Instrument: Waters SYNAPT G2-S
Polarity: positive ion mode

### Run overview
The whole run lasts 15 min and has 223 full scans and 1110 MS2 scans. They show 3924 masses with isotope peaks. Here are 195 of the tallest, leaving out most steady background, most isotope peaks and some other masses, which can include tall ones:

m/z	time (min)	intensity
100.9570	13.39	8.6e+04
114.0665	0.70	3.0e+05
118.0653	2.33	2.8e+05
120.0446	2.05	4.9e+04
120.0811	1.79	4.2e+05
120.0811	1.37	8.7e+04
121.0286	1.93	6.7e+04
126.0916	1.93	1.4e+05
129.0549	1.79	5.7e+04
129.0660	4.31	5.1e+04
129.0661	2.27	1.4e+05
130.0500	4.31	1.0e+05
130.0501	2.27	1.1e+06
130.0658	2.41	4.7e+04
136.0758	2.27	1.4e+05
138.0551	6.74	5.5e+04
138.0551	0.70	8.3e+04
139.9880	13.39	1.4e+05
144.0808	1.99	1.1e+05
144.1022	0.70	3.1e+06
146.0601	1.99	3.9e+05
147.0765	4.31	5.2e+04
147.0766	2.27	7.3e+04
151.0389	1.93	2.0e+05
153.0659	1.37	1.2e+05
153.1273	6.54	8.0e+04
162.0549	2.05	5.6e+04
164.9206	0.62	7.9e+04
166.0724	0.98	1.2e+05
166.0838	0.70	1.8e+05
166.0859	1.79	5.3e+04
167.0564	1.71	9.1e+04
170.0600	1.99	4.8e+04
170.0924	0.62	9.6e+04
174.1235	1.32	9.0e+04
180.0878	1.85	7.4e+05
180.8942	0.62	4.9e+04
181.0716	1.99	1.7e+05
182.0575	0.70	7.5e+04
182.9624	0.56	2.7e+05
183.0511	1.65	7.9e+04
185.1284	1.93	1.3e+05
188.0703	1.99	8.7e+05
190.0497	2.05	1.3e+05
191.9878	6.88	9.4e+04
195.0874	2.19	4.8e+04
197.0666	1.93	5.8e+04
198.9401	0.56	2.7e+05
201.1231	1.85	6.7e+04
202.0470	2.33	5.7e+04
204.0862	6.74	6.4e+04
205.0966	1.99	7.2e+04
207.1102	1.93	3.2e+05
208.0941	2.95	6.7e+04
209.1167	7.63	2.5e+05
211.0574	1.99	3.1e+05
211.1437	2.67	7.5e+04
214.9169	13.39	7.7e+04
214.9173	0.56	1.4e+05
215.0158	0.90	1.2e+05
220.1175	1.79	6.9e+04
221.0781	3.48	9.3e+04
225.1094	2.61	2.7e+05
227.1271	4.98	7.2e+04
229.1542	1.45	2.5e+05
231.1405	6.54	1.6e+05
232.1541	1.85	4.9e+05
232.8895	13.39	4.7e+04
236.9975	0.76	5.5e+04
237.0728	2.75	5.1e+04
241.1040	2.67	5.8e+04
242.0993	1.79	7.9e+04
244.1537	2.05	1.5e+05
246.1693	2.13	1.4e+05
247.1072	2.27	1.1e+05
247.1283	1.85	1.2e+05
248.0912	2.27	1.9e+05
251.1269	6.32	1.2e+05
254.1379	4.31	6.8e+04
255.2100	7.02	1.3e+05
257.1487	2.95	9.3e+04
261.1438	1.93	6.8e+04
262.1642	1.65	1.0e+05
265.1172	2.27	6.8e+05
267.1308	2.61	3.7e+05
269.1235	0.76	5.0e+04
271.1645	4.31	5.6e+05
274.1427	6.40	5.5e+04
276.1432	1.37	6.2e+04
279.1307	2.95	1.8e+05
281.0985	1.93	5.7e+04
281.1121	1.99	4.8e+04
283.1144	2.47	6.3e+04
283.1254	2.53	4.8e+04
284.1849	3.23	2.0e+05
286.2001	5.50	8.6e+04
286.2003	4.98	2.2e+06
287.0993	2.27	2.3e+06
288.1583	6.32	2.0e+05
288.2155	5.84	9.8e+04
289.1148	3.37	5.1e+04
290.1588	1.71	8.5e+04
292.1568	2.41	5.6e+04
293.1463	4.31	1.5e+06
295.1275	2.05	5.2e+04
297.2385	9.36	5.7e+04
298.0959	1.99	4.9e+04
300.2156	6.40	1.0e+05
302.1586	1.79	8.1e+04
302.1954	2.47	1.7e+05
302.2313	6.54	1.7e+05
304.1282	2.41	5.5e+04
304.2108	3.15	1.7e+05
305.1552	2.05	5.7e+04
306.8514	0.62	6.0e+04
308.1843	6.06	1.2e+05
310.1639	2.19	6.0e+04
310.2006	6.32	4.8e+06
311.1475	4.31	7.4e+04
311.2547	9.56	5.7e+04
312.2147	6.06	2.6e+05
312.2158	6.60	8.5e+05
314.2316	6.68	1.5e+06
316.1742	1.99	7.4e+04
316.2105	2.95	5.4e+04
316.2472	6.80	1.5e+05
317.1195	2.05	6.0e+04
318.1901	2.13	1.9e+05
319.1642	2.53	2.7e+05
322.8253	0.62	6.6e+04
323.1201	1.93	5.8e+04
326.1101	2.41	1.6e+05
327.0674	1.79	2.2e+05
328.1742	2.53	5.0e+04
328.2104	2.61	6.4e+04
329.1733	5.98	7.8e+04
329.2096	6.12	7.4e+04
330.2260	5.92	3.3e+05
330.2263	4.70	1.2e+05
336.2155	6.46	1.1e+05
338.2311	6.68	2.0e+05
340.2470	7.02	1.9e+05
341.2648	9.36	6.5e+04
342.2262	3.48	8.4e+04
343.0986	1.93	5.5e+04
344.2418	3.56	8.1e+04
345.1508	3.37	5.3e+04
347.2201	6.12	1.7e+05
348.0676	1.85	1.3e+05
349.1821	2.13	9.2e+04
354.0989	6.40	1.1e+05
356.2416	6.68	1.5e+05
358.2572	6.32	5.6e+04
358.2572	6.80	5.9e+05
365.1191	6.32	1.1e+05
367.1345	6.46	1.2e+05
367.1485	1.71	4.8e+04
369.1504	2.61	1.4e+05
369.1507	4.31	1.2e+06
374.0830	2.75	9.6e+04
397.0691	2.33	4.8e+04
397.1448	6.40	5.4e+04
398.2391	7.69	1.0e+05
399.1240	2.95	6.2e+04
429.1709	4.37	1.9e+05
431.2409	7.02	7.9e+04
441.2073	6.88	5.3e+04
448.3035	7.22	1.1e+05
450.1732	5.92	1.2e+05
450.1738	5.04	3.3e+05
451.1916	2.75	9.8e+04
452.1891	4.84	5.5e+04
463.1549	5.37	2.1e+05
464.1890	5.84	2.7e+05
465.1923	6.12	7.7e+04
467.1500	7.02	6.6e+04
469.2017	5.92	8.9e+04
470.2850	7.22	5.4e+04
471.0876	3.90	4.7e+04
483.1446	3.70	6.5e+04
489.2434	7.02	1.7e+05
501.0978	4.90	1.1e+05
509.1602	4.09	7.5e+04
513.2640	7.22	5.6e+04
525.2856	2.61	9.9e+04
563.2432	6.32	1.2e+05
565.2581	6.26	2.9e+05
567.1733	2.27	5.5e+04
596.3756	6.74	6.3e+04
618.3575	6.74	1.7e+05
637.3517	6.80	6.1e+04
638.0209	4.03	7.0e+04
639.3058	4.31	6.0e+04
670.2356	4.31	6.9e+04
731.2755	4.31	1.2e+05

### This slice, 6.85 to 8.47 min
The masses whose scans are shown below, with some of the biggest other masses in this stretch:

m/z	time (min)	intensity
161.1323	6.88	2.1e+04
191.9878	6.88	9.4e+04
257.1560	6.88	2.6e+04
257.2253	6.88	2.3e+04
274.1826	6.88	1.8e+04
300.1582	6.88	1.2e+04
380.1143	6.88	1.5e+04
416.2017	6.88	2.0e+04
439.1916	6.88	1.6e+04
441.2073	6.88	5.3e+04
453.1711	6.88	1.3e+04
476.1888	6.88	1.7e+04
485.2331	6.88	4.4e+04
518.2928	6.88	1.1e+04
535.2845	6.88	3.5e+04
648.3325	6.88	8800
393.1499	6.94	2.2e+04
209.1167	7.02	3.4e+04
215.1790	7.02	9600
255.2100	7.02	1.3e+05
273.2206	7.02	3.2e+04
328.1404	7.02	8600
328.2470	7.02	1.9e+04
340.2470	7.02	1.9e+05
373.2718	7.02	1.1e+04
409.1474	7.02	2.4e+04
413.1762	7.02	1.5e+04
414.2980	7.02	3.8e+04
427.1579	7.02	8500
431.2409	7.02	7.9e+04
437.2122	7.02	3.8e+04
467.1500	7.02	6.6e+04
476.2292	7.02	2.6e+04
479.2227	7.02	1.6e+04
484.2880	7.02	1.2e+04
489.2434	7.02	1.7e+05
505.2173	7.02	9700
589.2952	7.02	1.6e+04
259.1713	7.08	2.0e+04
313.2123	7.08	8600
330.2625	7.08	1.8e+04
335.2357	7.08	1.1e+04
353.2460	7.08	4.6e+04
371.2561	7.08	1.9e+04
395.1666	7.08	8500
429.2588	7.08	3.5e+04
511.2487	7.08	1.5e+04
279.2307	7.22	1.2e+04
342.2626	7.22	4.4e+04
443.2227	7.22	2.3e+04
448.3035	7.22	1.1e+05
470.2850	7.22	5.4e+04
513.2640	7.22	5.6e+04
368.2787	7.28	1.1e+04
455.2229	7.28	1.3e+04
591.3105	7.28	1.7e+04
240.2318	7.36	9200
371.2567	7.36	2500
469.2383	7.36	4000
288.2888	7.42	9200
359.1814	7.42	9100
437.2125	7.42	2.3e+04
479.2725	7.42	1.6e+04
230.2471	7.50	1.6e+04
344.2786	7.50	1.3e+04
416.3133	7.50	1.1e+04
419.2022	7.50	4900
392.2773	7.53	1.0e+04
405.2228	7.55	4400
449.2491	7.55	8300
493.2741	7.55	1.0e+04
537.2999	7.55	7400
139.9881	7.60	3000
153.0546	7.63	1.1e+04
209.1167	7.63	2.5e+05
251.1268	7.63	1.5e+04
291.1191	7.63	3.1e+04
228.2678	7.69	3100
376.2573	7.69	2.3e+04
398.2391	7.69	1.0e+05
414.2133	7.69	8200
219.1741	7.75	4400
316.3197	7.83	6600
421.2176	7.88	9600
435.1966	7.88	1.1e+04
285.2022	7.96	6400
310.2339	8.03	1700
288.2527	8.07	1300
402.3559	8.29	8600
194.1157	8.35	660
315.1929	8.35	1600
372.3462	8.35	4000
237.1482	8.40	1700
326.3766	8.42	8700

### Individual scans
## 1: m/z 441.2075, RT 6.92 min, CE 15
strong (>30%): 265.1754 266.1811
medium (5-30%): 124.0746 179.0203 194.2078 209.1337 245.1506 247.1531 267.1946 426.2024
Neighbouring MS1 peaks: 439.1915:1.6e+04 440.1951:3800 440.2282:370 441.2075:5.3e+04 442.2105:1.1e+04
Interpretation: Ion C20H34NaO9+, likely [M+Na]+ of C20H34O9; structure open. A better scan would help confirm this.
Peaks: 265.1754 C14H26NaO3+; 247.1531 C12H23O5+; 245.1506 C14H22NaO2+; 209.1337 C16H17+; 179.0203 C5H7O7+

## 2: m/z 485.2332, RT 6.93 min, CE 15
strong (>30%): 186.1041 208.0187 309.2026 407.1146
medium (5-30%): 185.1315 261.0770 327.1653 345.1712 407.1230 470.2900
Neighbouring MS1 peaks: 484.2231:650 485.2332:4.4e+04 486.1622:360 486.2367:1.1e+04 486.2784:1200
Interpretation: Precursor loses C6H8O6 to 309.2026. No formula scored well. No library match.

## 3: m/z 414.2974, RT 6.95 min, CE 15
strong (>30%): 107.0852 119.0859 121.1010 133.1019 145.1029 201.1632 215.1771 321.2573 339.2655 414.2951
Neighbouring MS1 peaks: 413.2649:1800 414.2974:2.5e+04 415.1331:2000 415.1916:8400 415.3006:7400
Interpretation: Precursor loses C2H5NO2 to 339.2655. Small ions: 133.1019 C10H13+, 119.0859 C9H11+. No formula scored well. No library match.

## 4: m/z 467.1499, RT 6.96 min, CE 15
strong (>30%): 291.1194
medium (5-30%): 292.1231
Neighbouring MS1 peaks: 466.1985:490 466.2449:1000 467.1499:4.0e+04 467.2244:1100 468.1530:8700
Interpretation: Ion formula probably C20H28NaO11+.
Peaks: 291.1194 C14H20NaO5+

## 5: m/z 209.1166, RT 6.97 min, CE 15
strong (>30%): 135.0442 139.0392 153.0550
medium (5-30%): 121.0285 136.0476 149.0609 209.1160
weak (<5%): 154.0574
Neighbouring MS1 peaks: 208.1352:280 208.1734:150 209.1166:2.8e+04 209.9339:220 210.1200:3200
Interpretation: Ion formula C12H17O3+; adduct and structure open.
Peaks: 209.1160 C12H17O3+ (precursor); 153.0550 C8H9O3+ (loss of C4H8); 149.0609 C9H9O2+ (loss of C3H8O); 139.0392 C7H7O3+ (loss of C5H10); 135.0442 C8H7O2+ (loss of C4H10O); 121.0285 C7H5O2+ (loss of C5H12O)

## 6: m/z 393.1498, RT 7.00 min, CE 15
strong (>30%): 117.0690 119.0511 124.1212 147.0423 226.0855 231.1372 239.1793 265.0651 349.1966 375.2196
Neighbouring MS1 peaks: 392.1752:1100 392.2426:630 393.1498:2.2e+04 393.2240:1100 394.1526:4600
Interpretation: No formula scored well. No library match.

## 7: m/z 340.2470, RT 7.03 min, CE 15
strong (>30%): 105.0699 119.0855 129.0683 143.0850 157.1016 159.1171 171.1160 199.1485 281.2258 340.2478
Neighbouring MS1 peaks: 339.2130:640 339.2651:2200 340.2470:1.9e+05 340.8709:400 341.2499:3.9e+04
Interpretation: Ion formula probably C19H34NO4+. A better scan would help confirm this.
Peaks: 340.2478 C19H34NO4+ (precursor); 171.1160 C13H15+; 159.1171 C12H15+; 157.1016 C12H13+; 143.0850 C11H11+; 119.0855 C9H11+; 105.0699 C8H9+

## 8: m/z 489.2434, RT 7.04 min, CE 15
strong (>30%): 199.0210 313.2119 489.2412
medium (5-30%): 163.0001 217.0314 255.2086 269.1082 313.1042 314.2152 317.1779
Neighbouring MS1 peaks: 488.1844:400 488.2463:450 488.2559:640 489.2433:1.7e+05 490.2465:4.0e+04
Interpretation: Precursor loses C6H8O6 to 313.2119. No formula scored well. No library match. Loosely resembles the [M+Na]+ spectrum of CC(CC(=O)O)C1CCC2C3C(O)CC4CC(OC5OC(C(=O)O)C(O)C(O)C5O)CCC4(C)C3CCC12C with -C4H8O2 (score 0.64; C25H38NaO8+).

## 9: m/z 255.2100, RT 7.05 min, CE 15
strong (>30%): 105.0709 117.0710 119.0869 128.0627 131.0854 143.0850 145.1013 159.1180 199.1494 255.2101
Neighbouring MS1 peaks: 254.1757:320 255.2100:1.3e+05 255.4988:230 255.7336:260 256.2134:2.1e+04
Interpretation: Ion formula C19H27+; adduct and structure open.
Peaks: 255.2101 C19H27+ (precursor); 199.1494 C15H19+ (loss of C4H8); 159.1180 C12H15+ (loss of C7H12); 145.1013 C11H13+; 143.0850 C11H11+; 131.0854 C10H11+; 119.0869 C9H11+; 117.0710 C9H9+; 105.0709 C8H9+

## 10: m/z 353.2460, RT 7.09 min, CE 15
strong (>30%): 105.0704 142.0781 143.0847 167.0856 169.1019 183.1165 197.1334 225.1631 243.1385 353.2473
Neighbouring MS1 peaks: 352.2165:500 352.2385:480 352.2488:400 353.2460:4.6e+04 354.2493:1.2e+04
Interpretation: Ion formula C24H33O2+; adduct and structure open. Likely class: Steroids and steroid derivatives.
Peaks: 353.2473 C24H33O2+ (precursor); 243.1385 C16H19O2+; 225.1631 C17H21+; 197.1334 C15H17+; 183.1165 C14H15+; 169.1019 C13H13+; 167.0856 C13H11+; 143.0847 C11H11+; 105.0704 C8H9+

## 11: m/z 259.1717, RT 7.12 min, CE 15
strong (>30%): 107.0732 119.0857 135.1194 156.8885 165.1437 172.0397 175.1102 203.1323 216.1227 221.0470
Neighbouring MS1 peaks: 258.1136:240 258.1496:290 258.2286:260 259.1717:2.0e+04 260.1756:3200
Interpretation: Ion formula probably C17H23O2+. A better scan would help confirm this. Much of the strong signal is not assigned to this ion.

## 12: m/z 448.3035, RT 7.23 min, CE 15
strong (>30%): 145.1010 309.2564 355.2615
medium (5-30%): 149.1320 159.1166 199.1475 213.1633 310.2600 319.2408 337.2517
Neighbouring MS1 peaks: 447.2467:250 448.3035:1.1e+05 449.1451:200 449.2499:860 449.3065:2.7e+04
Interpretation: Ion formula C26H42NO5+; adduct and structure open. Likely class: Steroids and steroid derivatives.
Peaks: 355.2615 C24H35O2+ (loss of C2H7NO3); 337.2517 C24H33O+; 319.2408 C24H31+; 309.2564 C23H33+; 213.1633 C16H21+; 199.1475 C15H19+; 159.1166 C12H15+; 149.1320 C11H17+; 145.1010 C11H13+

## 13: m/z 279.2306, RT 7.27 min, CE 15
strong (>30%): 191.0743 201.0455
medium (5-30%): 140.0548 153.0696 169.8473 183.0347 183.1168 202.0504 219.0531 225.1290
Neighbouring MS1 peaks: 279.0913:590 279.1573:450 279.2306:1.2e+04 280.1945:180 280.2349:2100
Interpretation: Ion formula probably C18H31O2+. A better scan would help confirm this. Much of the strong signal is not assigned to this ion.

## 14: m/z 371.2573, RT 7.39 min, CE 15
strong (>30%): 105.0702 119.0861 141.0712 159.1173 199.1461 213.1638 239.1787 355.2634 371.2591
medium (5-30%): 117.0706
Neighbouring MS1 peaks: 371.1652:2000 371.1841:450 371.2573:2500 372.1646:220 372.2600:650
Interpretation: Ion formula C24H35O3+; adduct and structure open. The spectrum may be mixed.

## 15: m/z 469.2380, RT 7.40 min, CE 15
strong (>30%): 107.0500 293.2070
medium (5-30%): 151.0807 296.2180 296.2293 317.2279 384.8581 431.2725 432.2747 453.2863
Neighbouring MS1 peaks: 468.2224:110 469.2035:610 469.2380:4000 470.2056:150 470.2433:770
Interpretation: Formula only (level 4): C21H33FN6O3S, [M+H]+.

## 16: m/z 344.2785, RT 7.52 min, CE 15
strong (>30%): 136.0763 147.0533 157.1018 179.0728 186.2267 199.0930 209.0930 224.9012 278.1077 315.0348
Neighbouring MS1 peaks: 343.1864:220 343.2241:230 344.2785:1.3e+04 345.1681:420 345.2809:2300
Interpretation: Ion formula probably C19H38NO4+. A better scan would help confirm this. Much of the strong signal is not assigned to this ion.

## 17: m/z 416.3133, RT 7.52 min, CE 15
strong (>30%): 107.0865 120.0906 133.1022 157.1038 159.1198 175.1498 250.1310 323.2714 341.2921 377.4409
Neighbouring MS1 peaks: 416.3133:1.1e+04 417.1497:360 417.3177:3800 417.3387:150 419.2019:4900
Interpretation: Ion formula C26H42NO3+; adduct and structure open. A better scan would help confirm this. Much of the strong signal is not assigned to this ion.

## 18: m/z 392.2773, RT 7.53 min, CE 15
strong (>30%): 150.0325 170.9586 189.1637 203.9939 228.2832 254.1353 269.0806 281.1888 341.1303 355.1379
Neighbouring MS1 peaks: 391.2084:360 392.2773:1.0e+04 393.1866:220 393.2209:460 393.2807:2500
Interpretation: Ion formula probably C23H38NO4+. A better scan would help confirm this. Much of the strong signal is not assigned to this ion.

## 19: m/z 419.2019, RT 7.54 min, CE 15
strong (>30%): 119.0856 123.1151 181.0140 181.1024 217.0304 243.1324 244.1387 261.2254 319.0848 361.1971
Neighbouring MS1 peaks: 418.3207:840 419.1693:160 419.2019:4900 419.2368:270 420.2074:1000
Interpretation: Small ions: 119.0856 C9H11+. No formula scored well. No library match.

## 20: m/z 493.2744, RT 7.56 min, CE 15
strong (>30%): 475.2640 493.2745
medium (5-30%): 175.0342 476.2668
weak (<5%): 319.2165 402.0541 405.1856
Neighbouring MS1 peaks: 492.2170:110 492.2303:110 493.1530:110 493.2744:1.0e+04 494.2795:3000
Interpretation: Precursor loses H2O to 475.2640. Ranked ion formulas (unconfirmed): C26H41N2O5S+ 0.10. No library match.

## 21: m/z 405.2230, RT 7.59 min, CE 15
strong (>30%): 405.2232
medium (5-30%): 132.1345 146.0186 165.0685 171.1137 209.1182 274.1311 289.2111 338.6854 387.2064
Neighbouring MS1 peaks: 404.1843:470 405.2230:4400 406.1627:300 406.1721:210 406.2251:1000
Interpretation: No formula scored well. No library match.

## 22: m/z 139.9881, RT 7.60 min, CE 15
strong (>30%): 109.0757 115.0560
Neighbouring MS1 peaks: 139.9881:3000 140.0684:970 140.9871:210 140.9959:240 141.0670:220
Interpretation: Reads as inorganic or metal-containing ion. A better scan would help confirm this.

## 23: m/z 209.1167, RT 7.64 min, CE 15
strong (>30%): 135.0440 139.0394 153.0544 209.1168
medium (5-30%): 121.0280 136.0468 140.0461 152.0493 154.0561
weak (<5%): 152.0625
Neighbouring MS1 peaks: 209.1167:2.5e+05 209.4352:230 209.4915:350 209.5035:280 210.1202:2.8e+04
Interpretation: Ion C12H17O3+, likely [M+H]+ of C12H16O3; structure open.
Peaks: 209.1168 C12H17O3+ (precursor); 153.0544 C8H9O3+ (loss of C4H8); 139.0394 C7H7O3+ (loss of C5H10); 135.0440 C8H7O2+ (loss of C4H10O); 121.0280 C7H5O2+ (loss of C5H12O)

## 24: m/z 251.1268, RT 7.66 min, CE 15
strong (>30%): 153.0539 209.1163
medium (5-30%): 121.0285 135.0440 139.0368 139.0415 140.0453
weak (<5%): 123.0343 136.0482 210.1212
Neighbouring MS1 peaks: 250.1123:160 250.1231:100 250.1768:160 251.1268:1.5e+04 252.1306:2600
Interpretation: Ion formula probably C14H19O4+. A better scan would help confirm this.
Peaks: 209.1163 C12H17O3+ (loss of C2H2O); 153.0539 C8H9O3+ (loss of C6H10O); 135.0440 C8H7O2+; 121.0285 C7H5O2+

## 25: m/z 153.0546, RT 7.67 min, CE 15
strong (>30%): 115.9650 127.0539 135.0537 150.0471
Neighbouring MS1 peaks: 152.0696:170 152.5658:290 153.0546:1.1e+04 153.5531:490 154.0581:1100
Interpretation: Appears at about the same time as scan 24, whose fragments include this mass, so it may be a piece broken off in the ion source. Without that clue: Ion formula probably C8H9O3+. Much of the strong signal is not assigned to this ion.

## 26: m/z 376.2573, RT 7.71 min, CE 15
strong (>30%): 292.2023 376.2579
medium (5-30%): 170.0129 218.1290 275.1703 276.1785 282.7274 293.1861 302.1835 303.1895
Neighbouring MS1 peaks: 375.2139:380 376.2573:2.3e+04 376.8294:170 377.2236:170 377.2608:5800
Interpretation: Ion formula C21H34N3O3+; adduct and structure open. A better scan would help confirm this.

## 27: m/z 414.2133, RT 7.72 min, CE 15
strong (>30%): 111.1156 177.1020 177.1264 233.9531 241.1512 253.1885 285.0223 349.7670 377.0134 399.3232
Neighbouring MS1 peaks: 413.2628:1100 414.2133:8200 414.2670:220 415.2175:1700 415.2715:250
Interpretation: Comes out with scan 26, and the two masses fit one molecule, C21H33N3O3, as [M+H]+ there and [M+K]+ here. So this ion is probably C21H33KN3O3+.

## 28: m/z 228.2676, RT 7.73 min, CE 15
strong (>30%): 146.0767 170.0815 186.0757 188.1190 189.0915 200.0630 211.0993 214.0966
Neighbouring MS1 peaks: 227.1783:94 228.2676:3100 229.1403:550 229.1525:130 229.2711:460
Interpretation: Ion formula probably C15H34N+. A better scan would help confirm this. Much of the strong signal is not assigned to this ion.

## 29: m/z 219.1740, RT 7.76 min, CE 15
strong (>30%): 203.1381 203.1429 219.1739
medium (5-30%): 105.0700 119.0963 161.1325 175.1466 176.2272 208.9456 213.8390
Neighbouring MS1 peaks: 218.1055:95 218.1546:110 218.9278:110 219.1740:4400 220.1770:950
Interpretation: Ion formula probably C15H23O+. Much of the strong signal is not assigned to this ion.

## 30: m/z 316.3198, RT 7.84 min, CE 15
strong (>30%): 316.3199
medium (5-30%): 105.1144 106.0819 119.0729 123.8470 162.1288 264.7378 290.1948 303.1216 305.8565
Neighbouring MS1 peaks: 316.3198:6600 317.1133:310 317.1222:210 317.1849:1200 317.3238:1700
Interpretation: Ion formula probably C19H42NO2+. A better scan would help confirm this.

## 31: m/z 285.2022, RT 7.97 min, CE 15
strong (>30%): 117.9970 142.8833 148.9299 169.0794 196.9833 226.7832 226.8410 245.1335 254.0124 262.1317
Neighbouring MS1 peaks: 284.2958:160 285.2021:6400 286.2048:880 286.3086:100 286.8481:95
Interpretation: No formula scored well. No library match.

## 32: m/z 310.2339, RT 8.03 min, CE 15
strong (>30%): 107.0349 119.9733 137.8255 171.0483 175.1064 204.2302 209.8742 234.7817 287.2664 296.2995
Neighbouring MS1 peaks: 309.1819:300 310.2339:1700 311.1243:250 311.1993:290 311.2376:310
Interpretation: Ion formula probably C16H33NNaO3+. This ion alone may not settle the call. Much of the strong signal is not assigned to this ion.

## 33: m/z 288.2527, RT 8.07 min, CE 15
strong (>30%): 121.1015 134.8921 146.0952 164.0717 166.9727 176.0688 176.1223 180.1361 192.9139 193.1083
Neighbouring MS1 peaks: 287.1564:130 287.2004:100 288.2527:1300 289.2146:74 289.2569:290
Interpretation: Ion formula probably C16H34NO3+. A better scan would help confirm this. Much of the strong signal is not assigned to this ion.

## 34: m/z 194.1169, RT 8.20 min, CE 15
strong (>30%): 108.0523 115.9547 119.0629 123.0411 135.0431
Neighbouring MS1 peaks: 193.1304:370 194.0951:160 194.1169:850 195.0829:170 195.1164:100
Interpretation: Ion formula probably C11H16NO2+. Much of the strong signal is not assigned to this ion. The spectrum may be mixed.

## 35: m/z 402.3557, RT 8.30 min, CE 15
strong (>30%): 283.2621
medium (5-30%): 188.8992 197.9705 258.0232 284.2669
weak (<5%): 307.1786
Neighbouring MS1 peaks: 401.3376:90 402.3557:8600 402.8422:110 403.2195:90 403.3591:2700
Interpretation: [M]+ of C23H48NO4; a weak lead is 2-hexadecanoyloxyethyl-bis(2-hydroxyethyl)-methylazanium, CCCCCCCCCCCCCCCC(=O)OCC[N+](C)(CCO)CCO or something close to it. A better scan would help confirm this.
Peaks: 283.2621 C18H35O2+

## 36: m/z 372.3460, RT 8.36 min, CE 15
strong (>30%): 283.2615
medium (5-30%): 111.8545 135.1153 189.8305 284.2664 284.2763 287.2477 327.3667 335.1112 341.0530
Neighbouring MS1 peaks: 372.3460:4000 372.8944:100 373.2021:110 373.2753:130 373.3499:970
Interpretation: Ion formula probably C22H46NO3+.
Peaks: 283.2615 C18H35O2+ (loss of C4H11NO)

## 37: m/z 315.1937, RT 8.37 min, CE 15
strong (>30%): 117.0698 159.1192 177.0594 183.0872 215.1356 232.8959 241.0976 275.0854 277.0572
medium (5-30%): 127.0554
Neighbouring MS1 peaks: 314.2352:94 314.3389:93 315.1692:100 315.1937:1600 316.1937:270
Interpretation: Ion formula probably C20H27O3+. A better scan would help confirm this. Much of the strong signal is not assigned to this ion.

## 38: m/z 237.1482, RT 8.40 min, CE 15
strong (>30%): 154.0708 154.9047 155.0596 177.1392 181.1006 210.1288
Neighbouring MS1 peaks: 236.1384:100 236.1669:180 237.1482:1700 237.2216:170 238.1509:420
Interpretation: Ion formula probably C14H21O3+. A better scan would help confirm this. Much of the strong signal is not assigned to this ion.

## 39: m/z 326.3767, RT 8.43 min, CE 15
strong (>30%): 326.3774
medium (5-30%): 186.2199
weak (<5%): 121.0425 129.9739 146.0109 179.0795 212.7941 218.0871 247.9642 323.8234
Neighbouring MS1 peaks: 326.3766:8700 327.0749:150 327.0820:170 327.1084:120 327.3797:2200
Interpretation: Ion formula probably C22H48N+. A better scan would help confirm this.

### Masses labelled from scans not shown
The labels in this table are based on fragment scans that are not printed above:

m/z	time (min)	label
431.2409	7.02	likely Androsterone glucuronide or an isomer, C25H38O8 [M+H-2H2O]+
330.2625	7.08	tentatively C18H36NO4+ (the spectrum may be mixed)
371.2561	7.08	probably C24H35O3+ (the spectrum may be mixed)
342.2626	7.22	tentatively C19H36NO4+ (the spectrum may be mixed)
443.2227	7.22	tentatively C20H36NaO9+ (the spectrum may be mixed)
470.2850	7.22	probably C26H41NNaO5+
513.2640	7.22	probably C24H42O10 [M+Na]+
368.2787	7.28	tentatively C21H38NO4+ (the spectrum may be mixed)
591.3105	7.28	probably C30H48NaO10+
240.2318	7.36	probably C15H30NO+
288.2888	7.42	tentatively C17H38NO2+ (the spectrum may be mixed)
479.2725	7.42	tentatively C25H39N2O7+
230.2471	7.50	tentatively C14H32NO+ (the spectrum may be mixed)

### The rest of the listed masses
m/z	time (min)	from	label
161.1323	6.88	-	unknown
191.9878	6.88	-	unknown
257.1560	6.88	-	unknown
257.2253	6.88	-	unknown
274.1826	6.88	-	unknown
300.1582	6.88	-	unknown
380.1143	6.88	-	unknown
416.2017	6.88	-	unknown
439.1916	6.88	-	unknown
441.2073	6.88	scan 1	probably C20H34O9 [M+Na]+
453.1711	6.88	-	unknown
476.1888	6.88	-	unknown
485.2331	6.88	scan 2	unknown
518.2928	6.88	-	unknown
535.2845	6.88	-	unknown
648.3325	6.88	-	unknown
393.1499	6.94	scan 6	unknown
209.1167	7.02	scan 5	C12H17O3+
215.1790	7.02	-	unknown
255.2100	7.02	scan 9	C19H27+
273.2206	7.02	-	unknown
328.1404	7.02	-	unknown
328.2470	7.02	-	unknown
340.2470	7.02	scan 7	tentatively C19H34NO4+
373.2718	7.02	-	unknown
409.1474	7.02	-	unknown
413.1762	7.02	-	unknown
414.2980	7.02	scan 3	unknown
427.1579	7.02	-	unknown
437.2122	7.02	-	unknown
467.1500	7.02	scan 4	tentatively C20H28NaO11+
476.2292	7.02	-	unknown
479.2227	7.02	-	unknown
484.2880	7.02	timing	probably [M+NH4]+ of the molecule that gives 431.2409 (likely Androsterone glucuronide or an isomer)
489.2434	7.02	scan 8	unknown
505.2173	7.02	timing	probably [M+K]+ of the molecule that gives 431.2409 (likely Androsterone glucuronide or an isomer)
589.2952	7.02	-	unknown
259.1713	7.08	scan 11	tentatively C17H23O2+ (the spectrum may be mixed)
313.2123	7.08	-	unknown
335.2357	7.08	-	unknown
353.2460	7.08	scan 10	C24H33O2+
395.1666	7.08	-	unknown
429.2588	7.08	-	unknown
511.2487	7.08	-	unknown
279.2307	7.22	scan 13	tentatively C18H31O2+ (the spectrum may be mixed)
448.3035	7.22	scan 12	C26H42NO5+
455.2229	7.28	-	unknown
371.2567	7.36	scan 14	probably C24H35O3+ (the spectrum may be mixed)
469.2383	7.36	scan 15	probably C21H33FN6O3S [M+H]+
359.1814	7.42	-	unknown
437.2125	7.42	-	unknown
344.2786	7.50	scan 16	tentatively C19H38NO4+ (the spectrum may be mixed)
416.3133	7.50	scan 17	probably C26H42NO3+ (the spectrum may be mixed)
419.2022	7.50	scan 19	unknown
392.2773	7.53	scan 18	tentatively C23H38NO4+ (the spectrum may be mixed)
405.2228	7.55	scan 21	unknown
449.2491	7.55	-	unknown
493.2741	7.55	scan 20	unknown
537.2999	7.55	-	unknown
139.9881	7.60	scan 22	probably an inorganic or metal-containing ion
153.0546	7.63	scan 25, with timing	C8H9O3+, probably an in-source fragment of the molecule that gives 251.1268 (tentatively C14H19O4+)
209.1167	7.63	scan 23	probably C12H16O3 [M+H]+
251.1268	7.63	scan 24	tentatively C14H19O4+
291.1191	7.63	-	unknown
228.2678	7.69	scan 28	tentatively C15H34N+ (the spectrum may be mixed)
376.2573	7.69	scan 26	probably C21H34N3O3+, which with 398.2391 and 414.2133 fits [M+H]+ of C21H33N3O3
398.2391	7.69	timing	probably [M+Na]+ of the molecule that gives 376.2573 (C21H33N3O3)
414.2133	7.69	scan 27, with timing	probably [M+K]+ of the molecule that gives 376.2573 (C21H33N3O3)
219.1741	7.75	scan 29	tentatively C15H23O+ (the spectrum may be mixed)
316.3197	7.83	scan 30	tentatively C19H42NO2+
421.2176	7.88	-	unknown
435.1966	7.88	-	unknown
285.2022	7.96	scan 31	unknown
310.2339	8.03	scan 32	tentatively C16H33NNaO3+ (the spectrum may be mixed)
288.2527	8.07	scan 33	tentatively C16H34NO3+ (the spectrum may be mixed)
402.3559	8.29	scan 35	tentatively 2-hexadecanoyloxyethyl-bis(2-hydroxyethyl)-methylazanium or an isomer, C23H48NO4 [M]+, usually a lab contaminant
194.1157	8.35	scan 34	tentatively C11H16NO2+ (the spectrum may be mixed)
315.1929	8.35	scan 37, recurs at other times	tentatively C20H27O3+ (the spectrum may be mixed) (perhaps background, or a peak's tail)
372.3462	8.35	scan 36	tentatively C22H46NO3+
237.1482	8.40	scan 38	tentatively C14H21O3+ (the spectrum may be mixed)
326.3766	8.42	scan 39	tentatively C22H48N+

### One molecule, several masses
- At 7.02 min, 3 masses probably come from one molecule, likely Androsterone glucuronide or an isomer (C25H38O8): 431.2409 [M+H-2H2O]+, 484.2880 [M+NH4]+ and 505.2173 [M+K]+.
- At 7.69 min, 3 masses probably come from one molecule, C21H33N3O3: 376.2573 [M+H]+, 398.2391 [M+Na]+ and 414.2133 [M+K]+.